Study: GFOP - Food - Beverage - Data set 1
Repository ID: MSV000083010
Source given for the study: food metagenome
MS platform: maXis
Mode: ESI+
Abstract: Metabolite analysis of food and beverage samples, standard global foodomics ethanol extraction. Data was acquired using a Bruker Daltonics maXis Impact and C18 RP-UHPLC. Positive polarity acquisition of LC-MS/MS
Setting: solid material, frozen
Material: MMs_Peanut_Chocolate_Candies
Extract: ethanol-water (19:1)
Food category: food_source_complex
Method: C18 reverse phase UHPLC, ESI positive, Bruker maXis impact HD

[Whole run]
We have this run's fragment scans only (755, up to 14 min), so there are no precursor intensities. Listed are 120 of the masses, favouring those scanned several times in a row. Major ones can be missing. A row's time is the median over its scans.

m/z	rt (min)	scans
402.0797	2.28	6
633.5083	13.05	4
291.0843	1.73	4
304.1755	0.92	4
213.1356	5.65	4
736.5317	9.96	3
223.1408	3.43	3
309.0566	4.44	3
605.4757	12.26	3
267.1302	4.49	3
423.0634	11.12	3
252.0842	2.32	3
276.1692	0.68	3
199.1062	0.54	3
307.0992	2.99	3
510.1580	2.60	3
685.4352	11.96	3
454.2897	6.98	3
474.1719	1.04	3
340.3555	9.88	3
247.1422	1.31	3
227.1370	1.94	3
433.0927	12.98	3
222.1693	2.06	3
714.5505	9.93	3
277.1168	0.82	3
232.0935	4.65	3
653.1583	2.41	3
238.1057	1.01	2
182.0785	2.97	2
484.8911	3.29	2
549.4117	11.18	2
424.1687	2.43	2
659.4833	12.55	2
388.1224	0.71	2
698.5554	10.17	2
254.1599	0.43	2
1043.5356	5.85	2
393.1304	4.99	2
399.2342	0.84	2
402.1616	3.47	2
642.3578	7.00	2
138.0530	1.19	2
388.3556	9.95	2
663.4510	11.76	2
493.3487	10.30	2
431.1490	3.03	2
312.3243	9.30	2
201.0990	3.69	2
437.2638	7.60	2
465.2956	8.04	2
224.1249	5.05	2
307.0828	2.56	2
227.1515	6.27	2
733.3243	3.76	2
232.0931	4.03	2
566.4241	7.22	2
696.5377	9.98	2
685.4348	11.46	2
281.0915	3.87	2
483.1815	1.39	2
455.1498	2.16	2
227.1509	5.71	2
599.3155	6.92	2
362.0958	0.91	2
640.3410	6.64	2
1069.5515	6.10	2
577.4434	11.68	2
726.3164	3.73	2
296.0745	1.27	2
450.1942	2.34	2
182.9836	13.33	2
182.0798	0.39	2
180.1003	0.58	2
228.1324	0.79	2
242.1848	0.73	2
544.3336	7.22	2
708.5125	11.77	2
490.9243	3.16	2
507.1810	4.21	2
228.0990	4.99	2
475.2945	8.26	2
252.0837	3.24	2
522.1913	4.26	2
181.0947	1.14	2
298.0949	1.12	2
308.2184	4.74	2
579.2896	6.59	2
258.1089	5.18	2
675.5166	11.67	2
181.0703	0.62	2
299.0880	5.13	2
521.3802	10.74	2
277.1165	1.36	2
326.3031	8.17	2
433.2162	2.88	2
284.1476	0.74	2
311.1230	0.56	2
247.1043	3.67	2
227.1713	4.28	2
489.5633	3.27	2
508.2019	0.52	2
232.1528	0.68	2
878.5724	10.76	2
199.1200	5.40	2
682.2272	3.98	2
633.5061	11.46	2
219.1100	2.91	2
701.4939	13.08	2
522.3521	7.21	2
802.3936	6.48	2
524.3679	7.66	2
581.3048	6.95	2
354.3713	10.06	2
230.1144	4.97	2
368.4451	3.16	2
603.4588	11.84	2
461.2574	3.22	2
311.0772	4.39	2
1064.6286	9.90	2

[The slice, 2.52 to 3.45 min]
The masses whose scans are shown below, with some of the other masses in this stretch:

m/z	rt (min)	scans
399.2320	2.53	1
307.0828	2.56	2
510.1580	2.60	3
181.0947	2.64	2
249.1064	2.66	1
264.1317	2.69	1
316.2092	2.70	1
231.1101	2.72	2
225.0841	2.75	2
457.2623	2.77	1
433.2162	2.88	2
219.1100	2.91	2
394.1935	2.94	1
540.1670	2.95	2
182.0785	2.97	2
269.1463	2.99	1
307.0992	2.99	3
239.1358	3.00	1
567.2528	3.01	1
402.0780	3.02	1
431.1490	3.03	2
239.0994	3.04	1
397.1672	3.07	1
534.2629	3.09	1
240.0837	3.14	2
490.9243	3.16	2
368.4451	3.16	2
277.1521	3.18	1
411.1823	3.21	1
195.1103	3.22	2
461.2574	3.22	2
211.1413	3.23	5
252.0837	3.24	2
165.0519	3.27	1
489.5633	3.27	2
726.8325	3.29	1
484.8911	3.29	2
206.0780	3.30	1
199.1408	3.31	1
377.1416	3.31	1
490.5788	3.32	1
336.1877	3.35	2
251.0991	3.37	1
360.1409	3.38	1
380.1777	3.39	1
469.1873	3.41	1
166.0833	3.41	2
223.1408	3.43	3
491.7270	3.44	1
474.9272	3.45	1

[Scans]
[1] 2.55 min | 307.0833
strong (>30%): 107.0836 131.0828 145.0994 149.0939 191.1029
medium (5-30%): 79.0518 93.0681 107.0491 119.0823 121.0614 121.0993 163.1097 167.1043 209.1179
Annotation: Likely formula C12H18O7S ([M+H]+, ion C12H19O7S+). (p = 0.88).
Assigned peaks:
93.0681: C7H9+
107.0491: C7H7O+
107.0836: C8H11+
121.0993: C9H13+
145.0994: C11H13+
149.0939: C10H13O+
163.1097: C11H15O+
167.1043: C10H15O2+
Ranked candidates for C12H18O7S [M+H]+:
Sulfo jasmonate, O=C(O)CC1CCC(=O)C1CC=CCCOS(=O)(=O)O (0.30)
CC(C=CCC1C(=O)CCC1CC(=O)O)OS(=O)(=O)O (0.13)
none of these (0.57)

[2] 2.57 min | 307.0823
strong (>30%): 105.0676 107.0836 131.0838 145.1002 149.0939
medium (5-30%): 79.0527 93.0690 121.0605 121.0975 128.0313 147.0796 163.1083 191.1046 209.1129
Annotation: Likely formula C12H18O7S ([M+H]+, ion C12H19O7S+). (p = 0.88).
Assigned peaks:
79.0527: C6H7+
93.0690: C7H9+
107.0836: C8H11+
131.0838: C10H11+
145.1002: C11H13+
147.0796: C10H11O+
149.0939: C10H13O+
Ranked candidates for C12H18O7S [M+H]+:
Sulfo jasmonate, O=C(O)CC1CCC(=O)C1CC=CCCOS(=O)(=O)O (0.30)
CC(C=CCC1C(=O)CCC1CC(=O)O)OS(=O)(=O)O (0.13)
none of these (0.57)

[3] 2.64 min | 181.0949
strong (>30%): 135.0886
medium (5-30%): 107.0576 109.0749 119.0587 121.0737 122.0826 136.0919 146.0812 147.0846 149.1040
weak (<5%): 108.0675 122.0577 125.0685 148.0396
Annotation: Best ion formula, uncertain: C9H13N2O2+. May be an in-source fragment.

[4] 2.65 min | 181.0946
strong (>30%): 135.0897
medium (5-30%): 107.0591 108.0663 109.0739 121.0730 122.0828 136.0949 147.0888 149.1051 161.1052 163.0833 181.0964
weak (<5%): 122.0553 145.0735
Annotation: Best ion formula, uncertain: C9H13N2O2+. May be an in-source fragment. (p = 0.69).
Assigned peaks:
107.0591: C6H7N2+ (loss of C3H6O2)
109.0739: C6H9N2+ (loss of C3H4O2)
122.0828: C7H10N2+•
135.0897: C8H11N2+ (loss of CH2O2)
181.0964: C9H13N2O2+ (precursor)

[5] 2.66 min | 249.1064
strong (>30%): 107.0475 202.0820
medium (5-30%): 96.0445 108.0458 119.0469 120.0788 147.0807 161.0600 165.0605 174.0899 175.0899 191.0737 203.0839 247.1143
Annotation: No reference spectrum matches. Candidate ion formulas, none certain: C9H17N2O6+ 0.30. Small ions: 96.0445 C5H6NO+.

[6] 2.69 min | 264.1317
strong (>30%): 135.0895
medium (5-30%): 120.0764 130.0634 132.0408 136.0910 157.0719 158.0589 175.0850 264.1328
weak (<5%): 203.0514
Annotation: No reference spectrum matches. Candidate ion formulas, none certain: C13H18N3O3+ 0.32. Neutral losses: C5H7NO3 to 135.0895. Small ions: 130.0634 C9H8N+.

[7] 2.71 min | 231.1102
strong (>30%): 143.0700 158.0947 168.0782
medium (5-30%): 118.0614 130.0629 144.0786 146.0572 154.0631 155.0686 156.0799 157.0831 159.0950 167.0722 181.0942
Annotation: Likely Tetrahydroharman-3-carboxylic acid, CC1NC(C(=O)O)Cc2c1[nH]c1ccccc21 (C13H14N2O2, [M+H]+). (p = 0.72). Class: Harmala alkaloids.
Assigned peaks:
130.0629: C9H8N+ indolylmethyl (quinolinium)
144.0786: C10H10N+ (loss of C3H5NO2)
154.0631: C11H8N+ (loss of C2H7NO2)
156.0799: C11H10N+ (loss of C2H5NO2)
158.0947: C11H12N+ (loss of C2H3NO2)
168.0782: C12H10N+ (loss of CH5NO2)
181.0942: C9H13N2O2+ (loss of C4H2)
Ranked candidates for C13H14N2O2 [M+H]+:
Tetrahydroharman-3-carboxylic acid, CC1NC(C(=O)O)Cc2c1[nH]c1ccccc21 (0.72)
CC1c2c([nH]c3ccccc23)CNC1C(=O)O (0.04)
none of these (0.24)

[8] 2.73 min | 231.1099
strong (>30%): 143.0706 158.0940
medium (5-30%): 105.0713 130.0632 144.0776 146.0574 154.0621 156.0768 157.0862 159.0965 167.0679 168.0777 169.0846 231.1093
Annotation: Tentatively Tetrahydroharman-3-carboxylic acid, CC1NC(C(=O)O)Cc2c1[nH]c1ccccc21 (C13H14N2O2, [M+H]+). A better scan would help confirm this. (p = 0.67).
Assigned peaks:
130.0632: C9H8N+
143.0706: C10H9N+•
157.0862: C11H11N+•
158.0940: C11H12N+ (loss of C2H3NO2)
231.1093: C13H15N2O2+ (precursor)
Ranked candidates for C13H14N2O2 [M+H]+:
Tetrahydroharman-3-carboxylic acid, CC1NC(C(=O)O)Cc2c1[nH]c1ccccc21 (0.67)
none of these (0.33)

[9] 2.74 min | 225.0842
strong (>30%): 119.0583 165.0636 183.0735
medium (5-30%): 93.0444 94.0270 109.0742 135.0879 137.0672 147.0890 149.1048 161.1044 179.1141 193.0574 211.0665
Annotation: Likely formula C10H12N2O4 ([M+H]+, ion C10H13N2O4+). (p = 0.97).
Assigned peaks:
93.0444: C5H5N2+
94.0270: C5H4NO+
109.0742: C6H9N2+
119.0583: C7H7N2+
165.0636: C8H9N2O2+ (loss of C2H4O2)
183.0735: C8H11N2O3+ (loss of C2H2O)
Ranked candidates for C10H12N2O4 [M+H]+:
2-[(2-methoxycarbonyl-4-pyridinyl)amino]propanoic acid, COC(=O)c1cc(NC(C)C(=O)O)ccn1 (0.12)
COC(=O)c1ccc(NC(C)C(=O)O)cn1 (in silico) (0.07)
none of these (0.81)

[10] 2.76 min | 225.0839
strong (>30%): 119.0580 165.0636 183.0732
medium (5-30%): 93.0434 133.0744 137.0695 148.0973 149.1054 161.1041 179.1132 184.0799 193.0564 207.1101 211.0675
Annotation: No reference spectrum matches. Formula: undetermined. Neutral losses: C2H2O to 183.0732, C2H4O2 to 165.0636. Small ions: 149.1054 C9H13N2+, 133.0744 C8H9N2+, 93.0434 C5H5N2+.

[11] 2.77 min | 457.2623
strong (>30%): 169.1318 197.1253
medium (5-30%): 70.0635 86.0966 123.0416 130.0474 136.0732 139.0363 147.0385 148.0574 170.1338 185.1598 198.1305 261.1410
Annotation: Likely formula C21H36N4O7 ([M+H]+, ion C21H37N4O7+). (p = 0.87). Class: Polypeptides.
Assigned peaks:
70.0635: C4H8N+
86.0966: C5H12N+
123.0416: C5H5N3O+•
136.0732: C6H8N4+•
147.0385: C4H7N2O4+
169.1318: C9H17N2O+
197.1253: C10H17N2O2+
261.1410: C11H21N2O5+
Ranked candidates for C21H36N4O7 [M+H]+:
CC(C)CC(NC(=O)C(NC(=O)C1CCCN1)C(C)C)C(=O)NC(CCC(=O)O)C(=O)O (in silico) (0.05)
CCC(C)C(NC(=O)C(NC(=O)C1CCCN1)C(C)C)C(=O)NC(CCC(=O)O)C(=O)O (in silico) (0.05)
none of these (0.90)

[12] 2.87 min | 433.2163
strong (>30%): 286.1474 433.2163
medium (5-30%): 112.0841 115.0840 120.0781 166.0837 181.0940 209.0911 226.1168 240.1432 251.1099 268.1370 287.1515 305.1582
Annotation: Likely formula C20H28N6O5 ([M+H]+, ion C20H29N6O5+). (p = 0.97). Class: Polypeptides.
Assigned peaks:
209.0911: C10H13N2O3+
226.1168: C10H16N3O3+
240.1432: C10H18N5O2+
251.1099: C11H15N4O3+
268.1370: C11H18N5O3+
286.1474: C11H20N5O4+
305.1582: C15H21N4O3+
433.2163: C20H29N6O5+ (precursor)
Ranked candidates:
N=C(N)NCCCC(NC(=O)C1CCC(=O)N1)C(=O)NC(Cc1ccccc1)C(=O)O as [M+H]+ (in silico) (0.14)
Glu-Arg-Phe, NC(N)=NCCCC(NC(=O)C(N)CCC(=O)O)C(=O)NC(Cc1ccccc1)C(=O)O as [M+H-H2O]+ (0.04)
none of these (0.82)

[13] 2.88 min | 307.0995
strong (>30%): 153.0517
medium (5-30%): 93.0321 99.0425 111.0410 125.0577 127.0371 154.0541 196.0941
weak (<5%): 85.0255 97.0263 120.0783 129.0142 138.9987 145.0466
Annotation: Best ion formula, uncertain: C12H19O9+. A better scan would help confirm this. Some main peaks are unassigned, so the spectrum may be mixed.

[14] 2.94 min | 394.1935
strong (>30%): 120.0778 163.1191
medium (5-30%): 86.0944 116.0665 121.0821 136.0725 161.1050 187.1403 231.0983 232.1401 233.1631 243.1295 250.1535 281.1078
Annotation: Likely formula C19H27N3O6 ([M+H]+, ion C19H28N3O6+). (p = 0.93).
Assigned peaks:
161.1050: C10H13N2+
233.1631: C14H21N2O+
250.1535: C13H20N3O2+
Ranked candidates for C19H27N3O6 [M+H]+:
Leu-Phe-Asp, CC(C)CC(N)C(=O)NC(Cc1ccccc1)C(=O)NC(CC(=O)O)C(=O)O (0.18)
Ile-Phe-Asp, CCC(C)C(N)C(=O)NC(Cc1ccccc1)C(=O)NC(CC(=O)O)C(=O)O (0.05)
none of these (0.77)

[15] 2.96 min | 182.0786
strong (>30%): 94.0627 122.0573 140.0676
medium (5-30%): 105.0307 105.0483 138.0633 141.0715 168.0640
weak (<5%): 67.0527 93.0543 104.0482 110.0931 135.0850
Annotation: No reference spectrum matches. Formula: undetermined. Neutral losses: C2H2O to 140.0676, C2H4O2 to 122.0573.

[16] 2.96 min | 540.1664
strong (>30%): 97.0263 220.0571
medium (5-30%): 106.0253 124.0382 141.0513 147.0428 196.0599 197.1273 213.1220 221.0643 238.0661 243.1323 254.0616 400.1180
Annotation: Likely formula C24H29NO13 ([M+H]+, ion C24H30NO13+). (p = 0.87). Class: Organooxygen compounds.
Assigned peaks:
124.0382: C6H6NO2+
147.0428: C9H7O2+
196.0599: C9H10NO4+
220.0571: C11H10NO4+
221.0643: C8H13O7+

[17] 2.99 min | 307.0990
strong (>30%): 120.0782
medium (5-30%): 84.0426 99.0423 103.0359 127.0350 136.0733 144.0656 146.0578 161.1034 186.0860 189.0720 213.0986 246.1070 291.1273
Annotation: Composition C12H19O9+; not identified further. A better scan would help confirm this.

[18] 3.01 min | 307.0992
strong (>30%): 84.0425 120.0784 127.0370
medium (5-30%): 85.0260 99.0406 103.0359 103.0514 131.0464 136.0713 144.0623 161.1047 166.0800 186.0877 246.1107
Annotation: Composition C12H19O9+; not identified further. A better scan would help confirm this.

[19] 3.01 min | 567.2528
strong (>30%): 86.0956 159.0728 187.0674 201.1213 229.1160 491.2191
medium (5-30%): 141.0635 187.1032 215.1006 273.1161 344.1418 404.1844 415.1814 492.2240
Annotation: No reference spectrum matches. Formula: undetermined. Small ions: 86.0956 C5H12N+.

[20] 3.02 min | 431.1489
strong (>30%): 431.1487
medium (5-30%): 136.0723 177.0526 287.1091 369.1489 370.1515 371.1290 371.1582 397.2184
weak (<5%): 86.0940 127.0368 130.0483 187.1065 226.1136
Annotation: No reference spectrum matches. Formula: undetermined. Neutral losses: C2H4O2 to 371.1290. Small ions: 130.0483 C5H8NO3+.

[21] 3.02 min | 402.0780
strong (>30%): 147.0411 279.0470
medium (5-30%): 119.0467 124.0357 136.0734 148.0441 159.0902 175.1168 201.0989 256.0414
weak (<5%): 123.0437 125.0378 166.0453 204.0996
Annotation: Likely formula C19H15NO9 ([M+H]+, ion C19H16NO9+). Some main peaks are unassigned, so the spectrum may be mixed.

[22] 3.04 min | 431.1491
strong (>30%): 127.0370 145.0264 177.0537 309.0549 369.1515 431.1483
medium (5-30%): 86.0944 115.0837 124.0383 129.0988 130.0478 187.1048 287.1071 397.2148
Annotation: Composition C17H28NaO11+; not identified further. A better scan would help confirm this.

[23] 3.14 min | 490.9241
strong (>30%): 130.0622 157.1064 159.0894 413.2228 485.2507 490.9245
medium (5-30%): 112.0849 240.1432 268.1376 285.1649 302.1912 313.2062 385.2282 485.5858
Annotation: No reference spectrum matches. Formula: undetermined. Small ions: 157.1064 C6H13N4O+.

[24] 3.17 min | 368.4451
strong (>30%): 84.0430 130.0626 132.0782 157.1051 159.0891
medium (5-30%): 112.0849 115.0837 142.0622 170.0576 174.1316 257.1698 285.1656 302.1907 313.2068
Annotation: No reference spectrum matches. Formula: undetermined. Small ions: 84.0430 C4H6NO+.

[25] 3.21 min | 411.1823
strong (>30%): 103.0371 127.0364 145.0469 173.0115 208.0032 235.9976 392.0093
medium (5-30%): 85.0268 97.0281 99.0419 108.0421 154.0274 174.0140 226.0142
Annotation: Composition C17H31O11+; not identified further. A better scan would help confirm this. Some main peaks are unassigned, so the spectrum may be mixed.

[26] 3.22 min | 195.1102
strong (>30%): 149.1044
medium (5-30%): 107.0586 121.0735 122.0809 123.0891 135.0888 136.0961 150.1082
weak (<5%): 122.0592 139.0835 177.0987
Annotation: Best ion formula, uncertain: C10H15N2O2+. A better scan would help confirm this.

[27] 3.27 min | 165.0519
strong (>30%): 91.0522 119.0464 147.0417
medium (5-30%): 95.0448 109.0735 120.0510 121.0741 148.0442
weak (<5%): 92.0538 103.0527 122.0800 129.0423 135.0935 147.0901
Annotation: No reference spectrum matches. Formula: undetermined. Neutral losses: H2O to 147.0417, CH2O2 to 119.0464, C2H2O3 to 91.0522.

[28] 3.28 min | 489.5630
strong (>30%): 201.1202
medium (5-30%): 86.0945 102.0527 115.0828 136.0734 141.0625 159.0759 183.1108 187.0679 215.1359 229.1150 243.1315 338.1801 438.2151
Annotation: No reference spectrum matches. Formula: undetermined. Small ions: 86.0945 C5H12N+.

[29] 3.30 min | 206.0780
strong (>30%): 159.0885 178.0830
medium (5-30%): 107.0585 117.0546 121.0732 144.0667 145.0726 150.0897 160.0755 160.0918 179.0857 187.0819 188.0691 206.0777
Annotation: Best ion formula, uncertain: C9H13NNaO3+. (p = 0.66).
Assigned peaks:
117.0546: C5H9O3+ (loss of C4H4NNa)
178.0830: C8H13NNaO2+ (loss of CO)
206.0777: C9H13NNaO3+ (precursor)

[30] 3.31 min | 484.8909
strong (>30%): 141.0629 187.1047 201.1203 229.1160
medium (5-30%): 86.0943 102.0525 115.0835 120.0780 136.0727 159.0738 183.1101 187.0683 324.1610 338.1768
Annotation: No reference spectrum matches. Formula: undetermined.

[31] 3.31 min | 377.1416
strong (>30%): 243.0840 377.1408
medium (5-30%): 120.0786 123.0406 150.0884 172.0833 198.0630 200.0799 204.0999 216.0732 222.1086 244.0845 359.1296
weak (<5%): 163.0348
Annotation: Likely Riboflavin, Cc1cc2nc3c(=O)[nH]c(=O)nc-3n(CC(O)C(O)C(O)CO)c2cc1C (C17H20N4O6, [M+H]+). (p = 0.89). Class: Pteridines and derivatives.
Assigned peaks:
120.0786: C8H10N+
198.0630: C11H8N3O+
200.0799: C11H10N3O+
204.0999: C12H14NO2+
216.0732: C11H10N3O2+
359.1296: C17H19N4O5+ (loss of H2O)
377.1408: C17H21N4O6+ (precursor)
Ranked candidates for C17H20N4O6 [M+H]+:
Riboflavin, Cc1cc2nc3c(=O)[nH]c(=O)nc-3n(CC(O)C(O)C(O)CO)c2cc1C (0.89)
none of these (0.11)

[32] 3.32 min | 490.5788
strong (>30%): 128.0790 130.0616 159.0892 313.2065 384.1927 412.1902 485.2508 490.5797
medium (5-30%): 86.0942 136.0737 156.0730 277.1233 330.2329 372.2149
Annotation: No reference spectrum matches. Formula: undetermined.

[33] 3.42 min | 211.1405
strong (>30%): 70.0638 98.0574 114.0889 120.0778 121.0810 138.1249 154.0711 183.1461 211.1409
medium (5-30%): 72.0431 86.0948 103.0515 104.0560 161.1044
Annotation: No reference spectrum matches. Formula: undetermined. Neutral losses: CO to 183.1461, C3H9NO2 to 120.0778. Small ions: 86.0948 C5H12N+, 72.0431 C3H6NO+, 70.0638 C4H8N+.

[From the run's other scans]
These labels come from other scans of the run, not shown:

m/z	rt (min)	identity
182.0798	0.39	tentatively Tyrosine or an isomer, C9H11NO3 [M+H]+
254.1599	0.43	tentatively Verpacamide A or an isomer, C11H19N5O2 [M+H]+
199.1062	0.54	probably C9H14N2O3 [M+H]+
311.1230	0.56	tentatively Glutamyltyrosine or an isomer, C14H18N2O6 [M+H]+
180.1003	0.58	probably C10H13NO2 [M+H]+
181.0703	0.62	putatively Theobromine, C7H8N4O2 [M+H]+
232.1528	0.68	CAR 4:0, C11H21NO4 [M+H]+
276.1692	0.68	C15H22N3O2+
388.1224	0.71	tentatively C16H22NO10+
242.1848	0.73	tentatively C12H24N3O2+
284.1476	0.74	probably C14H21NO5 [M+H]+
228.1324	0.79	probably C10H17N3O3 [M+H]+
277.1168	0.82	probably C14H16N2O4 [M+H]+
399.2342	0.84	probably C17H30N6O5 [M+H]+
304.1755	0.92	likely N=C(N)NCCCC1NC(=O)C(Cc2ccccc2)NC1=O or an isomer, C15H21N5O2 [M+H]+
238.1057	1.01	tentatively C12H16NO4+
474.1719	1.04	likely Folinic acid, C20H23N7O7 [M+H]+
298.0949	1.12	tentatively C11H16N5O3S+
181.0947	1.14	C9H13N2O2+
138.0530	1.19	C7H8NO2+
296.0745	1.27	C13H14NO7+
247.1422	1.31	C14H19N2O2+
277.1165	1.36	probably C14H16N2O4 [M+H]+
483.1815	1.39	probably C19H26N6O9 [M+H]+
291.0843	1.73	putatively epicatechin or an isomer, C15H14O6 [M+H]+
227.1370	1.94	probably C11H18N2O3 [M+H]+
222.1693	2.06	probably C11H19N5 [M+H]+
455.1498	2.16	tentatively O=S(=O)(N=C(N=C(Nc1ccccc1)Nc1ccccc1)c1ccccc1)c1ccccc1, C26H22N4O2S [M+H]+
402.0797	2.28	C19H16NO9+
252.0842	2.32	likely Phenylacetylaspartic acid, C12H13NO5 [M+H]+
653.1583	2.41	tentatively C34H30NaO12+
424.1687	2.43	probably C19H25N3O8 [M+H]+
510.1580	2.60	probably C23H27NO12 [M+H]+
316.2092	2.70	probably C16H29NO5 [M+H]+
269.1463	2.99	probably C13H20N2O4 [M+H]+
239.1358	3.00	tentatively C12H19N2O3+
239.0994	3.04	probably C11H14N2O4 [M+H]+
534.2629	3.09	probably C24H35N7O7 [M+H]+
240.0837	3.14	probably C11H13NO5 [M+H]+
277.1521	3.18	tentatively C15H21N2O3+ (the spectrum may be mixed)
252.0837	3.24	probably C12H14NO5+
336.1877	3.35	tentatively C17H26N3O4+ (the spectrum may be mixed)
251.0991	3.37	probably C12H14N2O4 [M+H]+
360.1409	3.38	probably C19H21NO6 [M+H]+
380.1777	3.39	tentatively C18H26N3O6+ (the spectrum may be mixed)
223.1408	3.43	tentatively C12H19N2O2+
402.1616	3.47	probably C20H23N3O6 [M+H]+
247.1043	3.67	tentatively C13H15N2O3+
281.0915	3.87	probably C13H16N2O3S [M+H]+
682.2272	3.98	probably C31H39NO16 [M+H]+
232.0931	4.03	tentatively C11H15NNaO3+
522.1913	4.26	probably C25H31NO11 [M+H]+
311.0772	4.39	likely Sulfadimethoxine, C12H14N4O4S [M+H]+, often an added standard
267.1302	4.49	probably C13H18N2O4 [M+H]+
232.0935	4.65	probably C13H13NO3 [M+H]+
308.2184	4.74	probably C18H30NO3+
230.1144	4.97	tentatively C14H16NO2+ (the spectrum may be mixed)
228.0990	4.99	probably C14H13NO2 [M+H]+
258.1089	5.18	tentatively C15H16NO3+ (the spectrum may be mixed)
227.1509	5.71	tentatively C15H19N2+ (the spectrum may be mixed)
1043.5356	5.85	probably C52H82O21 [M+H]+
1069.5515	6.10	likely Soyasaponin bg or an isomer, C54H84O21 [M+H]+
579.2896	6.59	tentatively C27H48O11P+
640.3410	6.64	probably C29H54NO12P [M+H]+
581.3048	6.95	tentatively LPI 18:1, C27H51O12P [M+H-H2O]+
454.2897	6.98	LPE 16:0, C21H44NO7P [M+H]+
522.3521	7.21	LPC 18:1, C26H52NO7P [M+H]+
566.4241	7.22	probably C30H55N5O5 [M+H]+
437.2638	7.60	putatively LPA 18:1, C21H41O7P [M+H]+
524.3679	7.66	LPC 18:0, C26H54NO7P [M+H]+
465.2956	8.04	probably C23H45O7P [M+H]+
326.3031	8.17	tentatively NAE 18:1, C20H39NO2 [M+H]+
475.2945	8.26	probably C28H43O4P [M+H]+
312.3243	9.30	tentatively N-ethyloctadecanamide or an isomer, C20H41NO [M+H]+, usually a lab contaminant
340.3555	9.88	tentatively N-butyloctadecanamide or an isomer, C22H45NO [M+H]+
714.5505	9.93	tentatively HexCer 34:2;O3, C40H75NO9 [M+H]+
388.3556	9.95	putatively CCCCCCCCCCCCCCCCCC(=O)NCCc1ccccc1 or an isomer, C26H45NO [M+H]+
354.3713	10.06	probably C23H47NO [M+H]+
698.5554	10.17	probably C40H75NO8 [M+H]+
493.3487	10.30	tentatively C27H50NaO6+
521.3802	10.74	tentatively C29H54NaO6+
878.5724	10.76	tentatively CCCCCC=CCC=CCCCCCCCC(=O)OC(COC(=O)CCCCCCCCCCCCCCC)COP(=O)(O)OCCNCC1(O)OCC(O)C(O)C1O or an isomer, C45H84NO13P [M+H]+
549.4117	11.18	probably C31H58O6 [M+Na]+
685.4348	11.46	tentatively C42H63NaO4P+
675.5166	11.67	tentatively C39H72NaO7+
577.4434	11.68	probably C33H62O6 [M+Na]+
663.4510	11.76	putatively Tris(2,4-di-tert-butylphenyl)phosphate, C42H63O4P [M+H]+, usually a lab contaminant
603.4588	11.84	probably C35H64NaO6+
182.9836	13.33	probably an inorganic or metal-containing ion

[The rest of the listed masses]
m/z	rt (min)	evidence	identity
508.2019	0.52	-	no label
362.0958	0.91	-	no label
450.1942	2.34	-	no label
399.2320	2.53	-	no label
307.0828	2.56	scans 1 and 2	probably C12H18O7S [M+H]+
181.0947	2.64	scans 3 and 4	tentatively C9H13N2O2+
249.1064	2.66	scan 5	no label
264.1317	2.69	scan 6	no label
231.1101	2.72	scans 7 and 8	likely Tetrahydroharman-3-carboxylic acid, C13H14N2O2 [M+H]+
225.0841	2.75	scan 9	probably C10H12N2O4 [M+H]+
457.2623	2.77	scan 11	probably C21H36N4O7 [M+H]+
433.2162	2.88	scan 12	probably C20H28N6O5 [M+H]+
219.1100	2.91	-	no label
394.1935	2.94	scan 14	probably C19H27N3O6 [M+H]+
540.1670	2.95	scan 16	probably C24H29NO13 [M+H]+
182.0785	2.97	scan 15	no label
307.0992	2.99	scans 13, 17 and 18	tentatively C12H19O9+ (the spectrum may be mixed)
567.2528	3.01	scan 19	no label
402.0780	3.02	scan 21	probably C19H15NO9 [M+H]+ (the spectrum may be mixed)
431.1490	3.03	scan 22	probably C17H28NaO11+
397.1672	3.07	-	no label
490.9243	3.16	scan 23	no label
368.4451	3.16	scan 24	no label
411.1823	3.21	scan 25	probably C17H31O11+ (the spectrum may be mixed)
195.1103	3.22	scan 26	tentatively C10H15N2O2+
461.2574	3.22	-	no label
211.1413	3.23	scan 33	no label
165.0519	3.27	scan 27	no label
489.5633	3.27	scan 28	no label
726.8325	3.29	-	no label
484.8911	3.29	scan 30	no label
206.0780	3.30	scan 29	tentatively C9H13NNaO3+
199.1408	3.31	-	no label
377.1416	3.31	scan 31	likely Riboflavin, C17H20N4O6 [M+H]+
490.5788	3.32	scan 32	no label
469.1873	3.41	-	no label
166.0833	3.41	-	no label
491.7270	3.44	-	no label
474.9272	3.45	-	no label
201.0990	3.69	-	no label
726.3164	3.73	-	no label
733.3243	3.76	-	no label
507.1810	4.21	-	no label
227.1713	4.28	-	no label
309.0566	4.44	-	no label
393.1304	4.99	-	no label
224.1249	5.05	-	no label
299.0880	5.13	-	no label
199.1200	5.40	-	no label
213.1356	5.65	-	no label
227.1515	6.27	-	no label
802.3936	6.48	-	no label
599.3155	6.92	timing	probably [M+H]+ of the molecule that gives 581.3048 (tentatively LPI 18:1)
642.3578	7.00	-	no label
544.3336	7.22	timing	probably [M+Na]+ of the molecule that gives 522.3521 (LPC 18:1)
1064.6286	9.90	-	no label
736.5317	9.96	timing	probably [M+Na]+ of the molecule that gives 714.5505 (tentatively HexCer 34:2;O3)
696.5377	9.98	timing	probably [M+H-H2O]+ of the molecule that gives 714.5505 (tentatively HexCer 34:2;O3)
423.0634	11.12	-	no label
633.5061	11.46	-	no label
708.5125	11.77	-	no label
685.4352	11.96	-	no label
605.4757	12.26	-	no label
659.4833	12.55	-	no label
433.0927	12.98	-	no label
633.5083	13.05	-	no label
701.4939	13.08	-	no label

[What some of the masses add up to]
- At 6.95 min, 2 masses probably come from one molecule, tentatively LPI 18:1 (C27H51O12P): 581.3048 [M+H-H2O]+ and 599.3155 [M+H]+.
- At 7.21 min, 2 masses probably come from one molecule, LPC 18:1 (C26H52NO7P): 522.3521 [M+H]+ and 544.3336 [M+Na]+.
- At 9.93 min, 3 masses probably come from one molecule, tentatively HexCer 34:2;O3 (C40H75NO9): 714.5505 [M+H]+, 736.5317 [M+Na]+ and 696.5377 [M+H-H2O]+.